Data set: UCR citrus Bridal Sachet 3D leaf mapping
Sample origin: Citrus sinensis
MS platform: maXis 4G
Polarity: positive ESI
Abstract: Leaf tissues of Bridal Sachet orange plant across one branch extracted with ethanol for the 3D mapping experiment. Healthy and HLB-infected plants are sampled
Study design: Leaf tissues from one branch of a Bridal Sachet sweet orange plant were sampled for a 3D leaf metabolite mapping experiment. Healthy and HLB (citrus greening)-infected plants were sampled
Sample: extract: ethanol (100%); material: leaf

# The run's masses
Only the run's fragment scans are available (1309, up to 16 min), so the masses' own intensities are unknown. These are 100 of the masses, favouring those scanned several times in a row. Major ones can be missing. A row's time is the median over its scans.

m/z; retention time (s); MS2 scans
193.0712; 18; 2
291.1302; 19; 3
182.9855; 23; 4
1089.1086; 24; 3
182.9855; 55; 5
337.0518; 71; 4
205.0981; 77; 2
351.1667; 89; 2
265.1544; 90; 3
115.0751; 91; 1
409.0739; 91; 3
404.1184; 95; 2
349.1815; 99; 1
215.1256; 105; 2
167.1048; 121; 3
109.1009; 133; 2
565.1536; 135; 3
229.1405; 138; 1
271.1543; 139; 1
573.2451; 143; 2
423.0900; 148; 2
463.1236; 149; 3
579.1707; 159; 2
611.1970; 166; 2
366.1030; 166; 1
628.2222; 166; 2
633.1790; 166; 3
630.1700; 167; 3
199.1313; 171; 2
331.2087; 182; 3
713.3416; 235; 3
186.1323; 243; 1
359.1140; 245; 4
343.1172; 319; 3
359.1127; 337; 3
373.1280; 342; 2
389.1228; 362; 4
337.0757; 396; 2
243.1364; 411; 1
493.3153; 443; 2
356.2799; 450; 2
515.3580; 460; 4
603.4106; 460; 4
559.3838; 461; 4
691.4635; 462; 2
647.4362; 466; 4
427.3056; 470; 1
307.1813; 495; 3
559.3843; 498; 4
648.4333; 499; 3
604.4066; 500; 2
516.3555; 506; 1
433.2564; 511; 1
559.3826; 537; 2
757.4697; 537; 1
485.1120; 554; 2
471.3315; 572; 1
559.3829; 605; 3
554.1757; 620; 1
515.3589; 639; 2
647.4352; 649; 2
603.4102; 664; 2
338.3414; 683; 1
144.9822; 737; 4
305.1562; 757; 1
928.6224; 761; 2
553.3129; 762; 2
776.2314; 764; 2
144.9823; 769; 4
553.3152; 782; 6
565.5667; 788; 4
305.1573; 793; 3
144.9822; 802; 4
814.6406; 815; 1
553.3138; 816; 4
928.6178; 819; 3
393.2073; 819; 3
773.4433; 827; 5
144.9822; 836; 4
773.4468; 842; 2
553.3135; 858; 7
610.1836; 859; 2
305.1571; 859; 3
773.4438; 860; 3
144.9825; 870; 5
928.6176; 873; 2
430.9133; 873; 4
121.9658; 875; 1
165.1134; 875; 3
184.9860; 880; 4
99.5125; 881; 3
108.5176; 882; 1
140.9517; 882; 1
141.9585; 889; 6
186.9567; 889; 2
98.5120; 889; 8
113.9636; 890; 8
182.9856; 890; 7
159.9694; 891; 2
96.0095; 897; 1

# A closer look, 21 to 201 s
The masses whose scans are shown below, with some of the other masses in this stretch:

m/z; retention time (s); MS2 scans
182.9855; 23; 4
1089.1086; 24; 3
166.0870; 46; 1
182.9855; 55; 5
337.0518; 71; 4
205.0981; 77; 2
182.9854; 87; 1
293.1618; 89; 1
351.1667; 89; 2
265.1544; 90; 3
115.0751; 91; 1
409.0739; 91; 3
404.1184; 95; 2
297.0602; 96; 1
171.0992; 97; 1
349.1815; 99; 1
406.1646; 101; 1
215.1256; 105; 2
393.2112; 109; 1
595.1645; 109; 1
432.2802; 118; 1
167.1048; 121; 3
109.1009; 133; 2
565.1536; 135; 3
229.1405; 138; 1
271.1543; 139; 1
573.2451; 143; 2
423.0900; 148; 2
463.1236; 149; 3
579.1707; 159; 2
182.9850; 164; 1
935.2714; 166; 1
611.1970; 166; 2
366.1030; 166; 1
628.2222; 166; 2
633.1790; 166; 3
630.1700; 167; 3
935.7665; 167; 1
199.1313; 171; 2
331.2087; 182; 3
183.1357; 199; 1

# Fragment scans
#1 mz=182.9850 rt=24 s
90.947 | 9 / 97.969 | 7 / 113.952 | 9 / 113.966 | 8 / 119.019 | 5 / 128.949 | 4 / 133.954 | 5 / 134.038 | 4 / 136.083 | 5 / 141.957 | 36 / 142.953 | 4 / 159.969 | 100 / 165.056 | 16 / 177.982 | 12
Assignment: Likely inorganic or metal-containing ion. A better scan would help confirm this. Confidence 0.78.

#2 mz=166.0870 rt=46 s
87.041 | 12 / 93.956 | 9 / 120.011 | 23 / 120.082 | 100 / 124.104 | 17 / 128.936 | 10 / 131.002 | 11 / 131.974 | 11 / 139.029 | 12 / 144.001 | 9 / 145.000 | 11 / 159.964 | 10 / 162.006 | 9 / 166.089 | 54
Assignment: Ranked ion formulas (unconfirmed): C9H12NO2+ 0.20. Neutral losses: CH2O2 to 120.082.

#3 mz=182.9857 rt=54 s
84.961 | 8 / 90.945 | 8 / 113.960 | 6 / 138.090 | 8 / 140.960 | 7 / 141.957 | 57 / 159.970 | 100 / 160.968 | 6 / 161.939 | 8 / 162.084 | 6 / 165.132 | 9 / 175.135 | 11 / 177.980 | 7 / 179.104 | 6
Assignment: Likely inorganic or metal-containing ion. Confidence 0.80.

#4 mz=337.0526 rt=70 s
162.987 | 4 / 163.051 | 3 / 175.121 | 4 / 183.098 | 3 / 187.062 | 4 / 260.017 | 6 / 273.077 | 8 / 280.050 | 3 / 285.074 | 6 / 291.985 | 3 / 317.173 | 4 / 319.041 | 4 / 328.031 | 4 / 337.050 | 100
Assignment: The ion is C13H14NaO9+. Another ion of the same compound would help confirm this.

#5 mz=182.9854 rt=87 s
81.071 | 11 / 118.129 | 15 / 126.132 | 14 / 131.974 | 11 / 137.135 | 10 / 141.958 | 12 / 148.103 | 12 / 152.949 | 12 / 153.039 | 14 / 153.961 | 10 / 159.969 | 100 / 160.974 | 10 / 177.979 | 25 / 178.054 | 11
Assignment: Likely inorganic or metal-containing ion. A better scan would help confirm this. Confidence 0.78.

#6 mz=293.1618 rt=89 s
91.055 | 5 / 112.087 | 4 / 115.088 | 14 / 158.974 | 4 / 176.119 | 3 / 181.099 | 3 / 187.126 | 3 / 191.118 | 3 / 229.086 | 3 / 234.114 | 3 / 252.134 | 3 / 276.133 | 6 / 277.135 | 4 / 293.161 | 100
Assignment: Likely formula C14H20N4O3 ([M+H]+, ion C14H21N4O3+). A better scan would help confirm this. Confidence 0.87.
Fragment ions:
293.161 C14H21N4O3+ precursor
276.133 C14H18N3O3+ loss of NH3
252.134 C12H18N3O3+ loss of C2H3N
234.114 C13H16NO3+ loss of CH5N3
191.118 C11H15N2O+
112.087 C5H10N3+
91.055 C7H7+

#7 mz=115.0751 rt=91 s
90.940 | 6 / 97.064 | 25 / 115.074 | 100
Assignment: The ion is C6H11O2+. A better scan would help confirm this. Confidence 0.97.
Fragment ions:
115.074 C6H11O2+ precursor
97.064 C6H9O+ loss of H2O

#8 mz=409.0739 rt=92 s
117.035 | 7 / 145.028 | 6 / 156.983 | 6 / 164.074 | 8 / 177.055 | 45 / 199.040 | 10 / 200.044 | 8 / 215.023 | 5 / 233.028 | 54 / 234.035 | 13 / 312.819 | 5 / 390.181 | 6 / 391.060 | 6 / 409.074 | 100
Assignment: Likely formula C16H18O11 ([M+Na]+, ion C16H18NaO11+). Confidence 0.83.
Structure candidates for C16H18O11 [M+Na]+, most likely first:
O-Feruloylgalactaric acid, COc1cc(C=CC(=O)OC(C(=O)O)C(O)C(O)C(O)C(=O)O)ccc1O (15%)
none of these (85%)
Fragment ions:
409.074 C16H18NaO11+ precursor
391.060 C16H16NaO10+ loss of H2O
199.040 C12H7O3+
177.055 C10H9O3+
145.028 C9H5O2+

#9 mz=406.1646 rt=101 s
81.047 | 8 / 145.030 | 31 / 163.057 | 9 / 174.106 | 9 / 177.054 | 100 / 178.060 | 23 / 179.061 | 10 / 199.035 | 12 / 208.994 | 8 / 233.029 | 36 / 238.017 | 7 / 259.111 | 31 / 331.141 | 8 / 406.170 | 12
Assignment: Ion formula probably C24H24NO5+. A better scan would help confirm this. Confidence 0.82.
Fragment ions:
259.111 C19H15O+
177.054 C10H9O3+

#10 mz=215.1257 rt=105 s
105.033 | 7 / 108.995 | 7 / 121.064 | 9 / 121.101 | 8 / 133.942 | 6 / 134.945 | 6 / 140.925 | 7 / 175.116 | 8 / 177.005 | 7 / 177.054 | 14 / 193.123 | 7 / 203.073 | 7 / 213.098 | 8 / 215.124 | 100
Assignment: The ion is C9H20NaO4+. Another ion of the same compound would help confirm this.

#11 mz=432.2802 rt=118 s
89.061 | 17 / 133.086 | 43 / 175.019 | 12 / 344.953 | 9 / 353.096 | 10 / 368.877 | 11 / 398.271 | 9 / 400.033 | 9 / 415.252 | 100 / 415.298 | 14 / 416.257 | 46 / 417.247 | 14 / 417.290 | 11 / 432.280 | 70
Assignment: [M+NH4]+ of C18H38O10, probably Nonaethylene glycol, OCCOCCOCCOCCOCCOCCOCCOCCOCCO. A better scan would help confirm this. Confidence 0.81.
Structure candidates for C18H38O10 [M+NH4]+, most likely first:
Nonaethylene glycol, OCCOCCOCCOCCOCCOCCOCCOCCOCCO (81%)
none of these (19%)
Fragment ions:
432.280 C18H42NO10+ precursor
415.252 C18H39O10+ loss of NH3
133.086 C6H13O3+ (*CCOCCOCCO)
89.061 C4H9O2+ (*CCOCCO)

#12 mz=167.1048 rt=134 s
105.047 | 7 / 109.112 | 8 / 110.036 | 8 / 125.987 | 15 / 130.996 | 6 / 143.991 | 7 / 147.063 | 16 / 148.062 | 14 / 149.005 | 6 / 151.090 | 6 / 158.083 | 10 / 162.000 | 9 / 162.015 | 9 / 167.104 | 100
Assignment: Ion formula probably C8H16NaO2+. Another ion of the same compound would help confirm this.

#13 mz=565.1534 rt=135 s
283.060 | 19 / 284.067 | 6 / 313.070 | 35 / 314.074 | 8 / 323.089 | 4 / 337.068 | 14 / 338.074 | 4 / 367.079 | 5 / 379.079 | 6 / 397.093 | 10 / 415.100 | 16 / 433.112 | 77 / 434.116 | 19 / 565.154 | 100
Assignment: Likely formula C26H28O14 ([M+H]+, ion C26H29O14+). Confidence 1.00. Likely class: Flavonoids.
Structure candidates for C26H28O14 [M+H]+, most likely first:
Isovitexin 2''-O-arabinoside, O=c1cc(-c2ccc(O)cc2)oc2cc(O)c(C3OC(CO)C(O)C(O)C3OC3OCC(O)C(O)C3O)c(O)c12 (10%)
O=c1cc(-c2ccc(O)cc2)oc2c(C3OC(CO)C(O)C(O)C3OC3OCC(O)C(O)C3O)c(O)cc(O)c12 (6%)
O=c1cc(-c2ccc(O)cc2)oc2c(C3OC(CO)C(O)C(O)C3OC3OC(CO)C(O)C3O)c(O)cc(O)c12 (4%)
none of these (80%)
Fragment ions:
565.154 C26H29O14+ precursor
433.112 C21H21O10+
415.100 C21H19O9+
367.079 C20H15O7+
337.068 C19H13O6+
323.089 C19H15O5+
313.070 C17H13O6+
283.060 C16H11O5+

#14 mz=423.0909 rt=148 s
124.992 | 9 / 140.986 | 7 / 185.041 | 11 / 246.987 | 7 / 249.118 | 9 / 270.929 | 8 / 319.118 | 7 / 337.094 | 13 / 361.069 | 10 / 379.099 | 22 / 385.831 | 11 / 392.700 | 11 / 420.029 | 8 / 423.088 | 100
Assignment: Ion formula probably C17H20NaO11+. A better scan would help confirm this.

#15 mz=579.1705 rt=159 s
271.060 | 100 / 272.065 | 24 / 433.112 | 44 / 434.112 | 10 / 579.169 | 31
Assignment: [M+H]+ of C27H30O14; a weak lead is Rhoifolin, CC1OC(OC2C(Oc3cc(O)c4c(=O)cc(-c5ccc(O)cc5)oc4c3)OC(CO)C(O)C2O)C(O)C(O)C1O or something close to it. A better scan would help confirm this. Confidence 0.55.
Structure candidates for C27H30O14 [M+H]+, most likely first:
Rhoifolin, CC1OC(OC2C(Oc3cc(O)c4c(=O)cc(-c5ccc(O)cc5)oc4c3)OC(CO)C(O)C2O)C(O)C(O)C1O (12%)
CC1OC(OC2C(Oc3c(O)cc4oc(-c5ccccc5)cc(=O)c4c3O)OC(CO)C(O)C2O)C(O)C(O)C1O (4%)
Isorhoifolin, CC1OC(OCC2OC(Oc3cc(O)c4c(=O)cc(-c5ccc(O)cc5)oc4c3)C(O)C(O)C2O)C(O)C(O)C1O (3%)
none of these (81%)
Fragment ions:
579.169 C27H31O14+ precursor
433.112 C21H21O10+
271.060 C15H11O5+

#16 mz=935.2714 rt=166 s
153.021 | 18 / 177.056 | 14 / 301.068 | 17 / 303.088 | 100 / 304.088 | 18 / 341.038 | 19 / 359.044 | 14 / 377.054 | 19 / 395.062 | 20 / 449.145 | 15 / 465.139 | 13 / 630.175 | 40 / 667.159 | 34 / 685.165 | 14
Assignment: Likely formula C39H50O26 ([M+H]+, ion C39H51O26+). Confidence 0.72.
Fragment ions:
667.159 C22H35O23+
377.054 C10H17O15+
359.044 C10H15O14+
303.088 C16H15O6+
301.068 C16H13O6+
177.056 C10H9O3+

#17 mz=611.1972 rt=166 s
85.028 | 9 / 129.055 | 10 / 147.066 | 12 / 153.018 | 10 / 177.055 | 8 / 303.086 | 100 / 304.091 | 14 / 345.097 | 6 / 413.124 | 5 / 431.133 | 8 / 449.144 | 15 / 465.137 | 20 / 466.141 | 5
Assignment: Level 2: Hesperidin | C28H34O15 | [M+H]+ | c1(OC2OC(COC3OC(C)C(O)C(O)C3O)C(O)C(O)C2O)cc(O)c2c(c1)OC(c1ccc(OC)c(O)c1)CC2=O The isomer Neohesperidin (COc1ccc(C2CC(=O)c3c(O)cc(OC4OC(CO)C(O)C(O)C4OC4OC(C)C(O)C(O)C4O)cc3O2)cc1O) fits about as well.
Fragment ions:
465.137 C22H25O11+
449.144 C22H25O10+
431.133 C22H23O9+
345.097 C18H17O7+
303.086 C16H15O6+
177.055 C10H9O3+
153.018 C7H5O4+
147.066 C6H11O4+
129.055 C6H9O3+
85.028 C4H5O2+

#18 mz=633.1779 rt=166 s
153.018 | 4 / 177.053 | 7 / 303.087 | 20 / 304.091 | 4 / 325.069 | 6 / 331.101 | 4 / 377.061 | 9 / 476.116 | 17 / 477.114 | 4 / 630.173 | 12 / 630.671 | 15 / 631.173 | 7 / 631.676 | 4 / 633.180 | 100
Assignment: Comes out with scan 17, and the two masses fit one molecule, C28H34O15, as [M+H]+ there and [M+Na]+ here. Without that clue: Likely COc1cc(C2CC(=O)c3c(O)cc(OC4OC(CO)C(O)C(O)C4OC4OC(C)C(O)C(O)C4O)cc3O2)ccc1O or a close isomer (C28H34O15, [M+Na]+). Confidence 0.80.
Fragment ions:
633.180 C28H34NaO15+ precursor
477.114 C26H21O9+
377.061 C19H14NaO7+
303.087 C16H15O6+
153.018 C7H5O4+

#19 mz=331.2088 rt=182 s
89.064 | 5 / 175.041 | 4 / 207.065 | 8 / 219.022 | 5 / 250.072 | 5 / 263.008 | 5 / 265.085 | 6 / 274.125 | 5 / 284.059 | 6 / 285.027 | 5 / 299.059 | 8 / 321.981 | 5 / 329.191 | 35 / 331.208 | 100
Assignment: Ion formula probably C15H32NaO6+. Another ion of the same compound would help confirm this.

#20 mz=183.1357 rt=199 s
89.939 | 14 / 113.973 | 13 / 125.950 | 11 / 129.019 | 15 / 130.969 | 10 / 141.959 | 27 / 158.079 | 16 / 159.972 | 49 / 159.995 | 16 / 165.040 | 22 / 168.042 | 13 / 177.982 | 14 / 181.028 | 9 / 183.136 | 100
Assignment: Ion formula probably C9H20NaO2+. Another ion of the same compound would help confirm this. Much of the strong signal is not assigned to this ion.

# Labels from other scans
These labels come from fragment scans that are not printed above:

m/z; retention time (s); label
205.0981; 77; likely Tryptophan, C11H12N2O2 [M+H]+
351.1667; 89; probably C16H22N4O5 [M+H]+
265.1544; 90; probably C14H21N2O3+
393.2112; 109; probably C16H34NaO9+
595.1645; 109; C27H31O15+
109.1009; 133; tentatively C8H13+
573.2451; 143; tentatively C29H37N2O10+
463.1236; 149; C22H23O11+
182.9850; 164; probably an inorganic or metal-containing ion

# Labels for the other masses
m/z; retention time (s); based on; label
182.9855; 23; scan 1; probably an inorganic or metal-containing ion
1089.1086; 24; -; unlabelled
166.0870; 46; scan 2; unlabelled
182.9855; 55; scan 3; probably an inorganic or metal-containing ion
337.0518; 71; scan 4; probably C13H14NaO9+
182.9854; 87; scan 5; probably an inorganic or metal-containing ion
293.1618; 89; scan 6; probably C14H20N4O3 [M+H]+
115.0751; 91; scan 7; probably C6H11O2+
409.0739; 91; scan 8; probably C16H18O11 [M+Na]+
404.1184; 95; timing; probably [M+NH4]+ of the molecule that gives 409.0739 (C16H18O11)
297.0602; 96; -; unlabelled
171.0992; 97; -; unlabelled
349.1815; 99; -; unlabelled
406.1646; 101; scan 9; tentatively C24H24NO5+
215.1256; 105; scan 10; probably C9H20NaO4+
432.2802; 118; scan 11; likely Nonaethylene glycol, C18H38O10 [M+NH4]+, usually a lab contaminant
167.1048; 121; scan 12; tentatively C8H16NaO2+
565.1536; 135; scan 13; probably C26H28O14 [M+H]+
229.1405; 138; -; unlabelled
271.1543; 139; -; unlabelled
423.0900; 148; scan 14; tentatively C17H20NaO11+
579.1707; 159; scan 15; tentatively Rhoifolin or an isomer, C27H30O14 [M+H]+
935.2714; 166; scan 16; probably C39H50O26 [M+H]+
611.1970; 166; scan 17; putatively Hesperidin or an isomer, C28H34O15 [M+H]+
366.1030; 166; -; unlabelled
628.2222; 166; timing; probably [M+NH4]+ of the molecule that gives 611.1970 (putatively Hesperidin or an isomer)
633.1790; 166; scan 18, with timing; likely COc1cc(C2CC(=O)c3c(O)cc(OC4OC(CO)C(O)C(O)C4OC4OC(C)C(O)C(O)C4O)cc3O2)ccc1O or an isomer, C28H34O15 [M+Na]+, though it may just be [M+Na]+ of the molecule that gives 611.1970 (putatively Hesperidin or an isomer)
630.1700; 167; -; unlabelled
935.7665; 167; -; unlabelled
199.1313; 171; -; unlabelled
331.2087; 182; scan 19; tentatively C15H32NaO6+
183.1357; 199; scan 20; tentatively C9H20NaO2+ (the spectrum may be mixed)

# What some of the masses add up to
- At 91 s, 2 masses probably come from one molecule, C16H18O11: 409.0739 [M+Na]+ and 404.1184 [M+NH4]+.
- At 166 s, 2 masses probably come from one molecule, putatively Hesperidin or an isomer (C28H34O15): 611.1970 [M+H]+ and 628.2222 [M+NH4]+.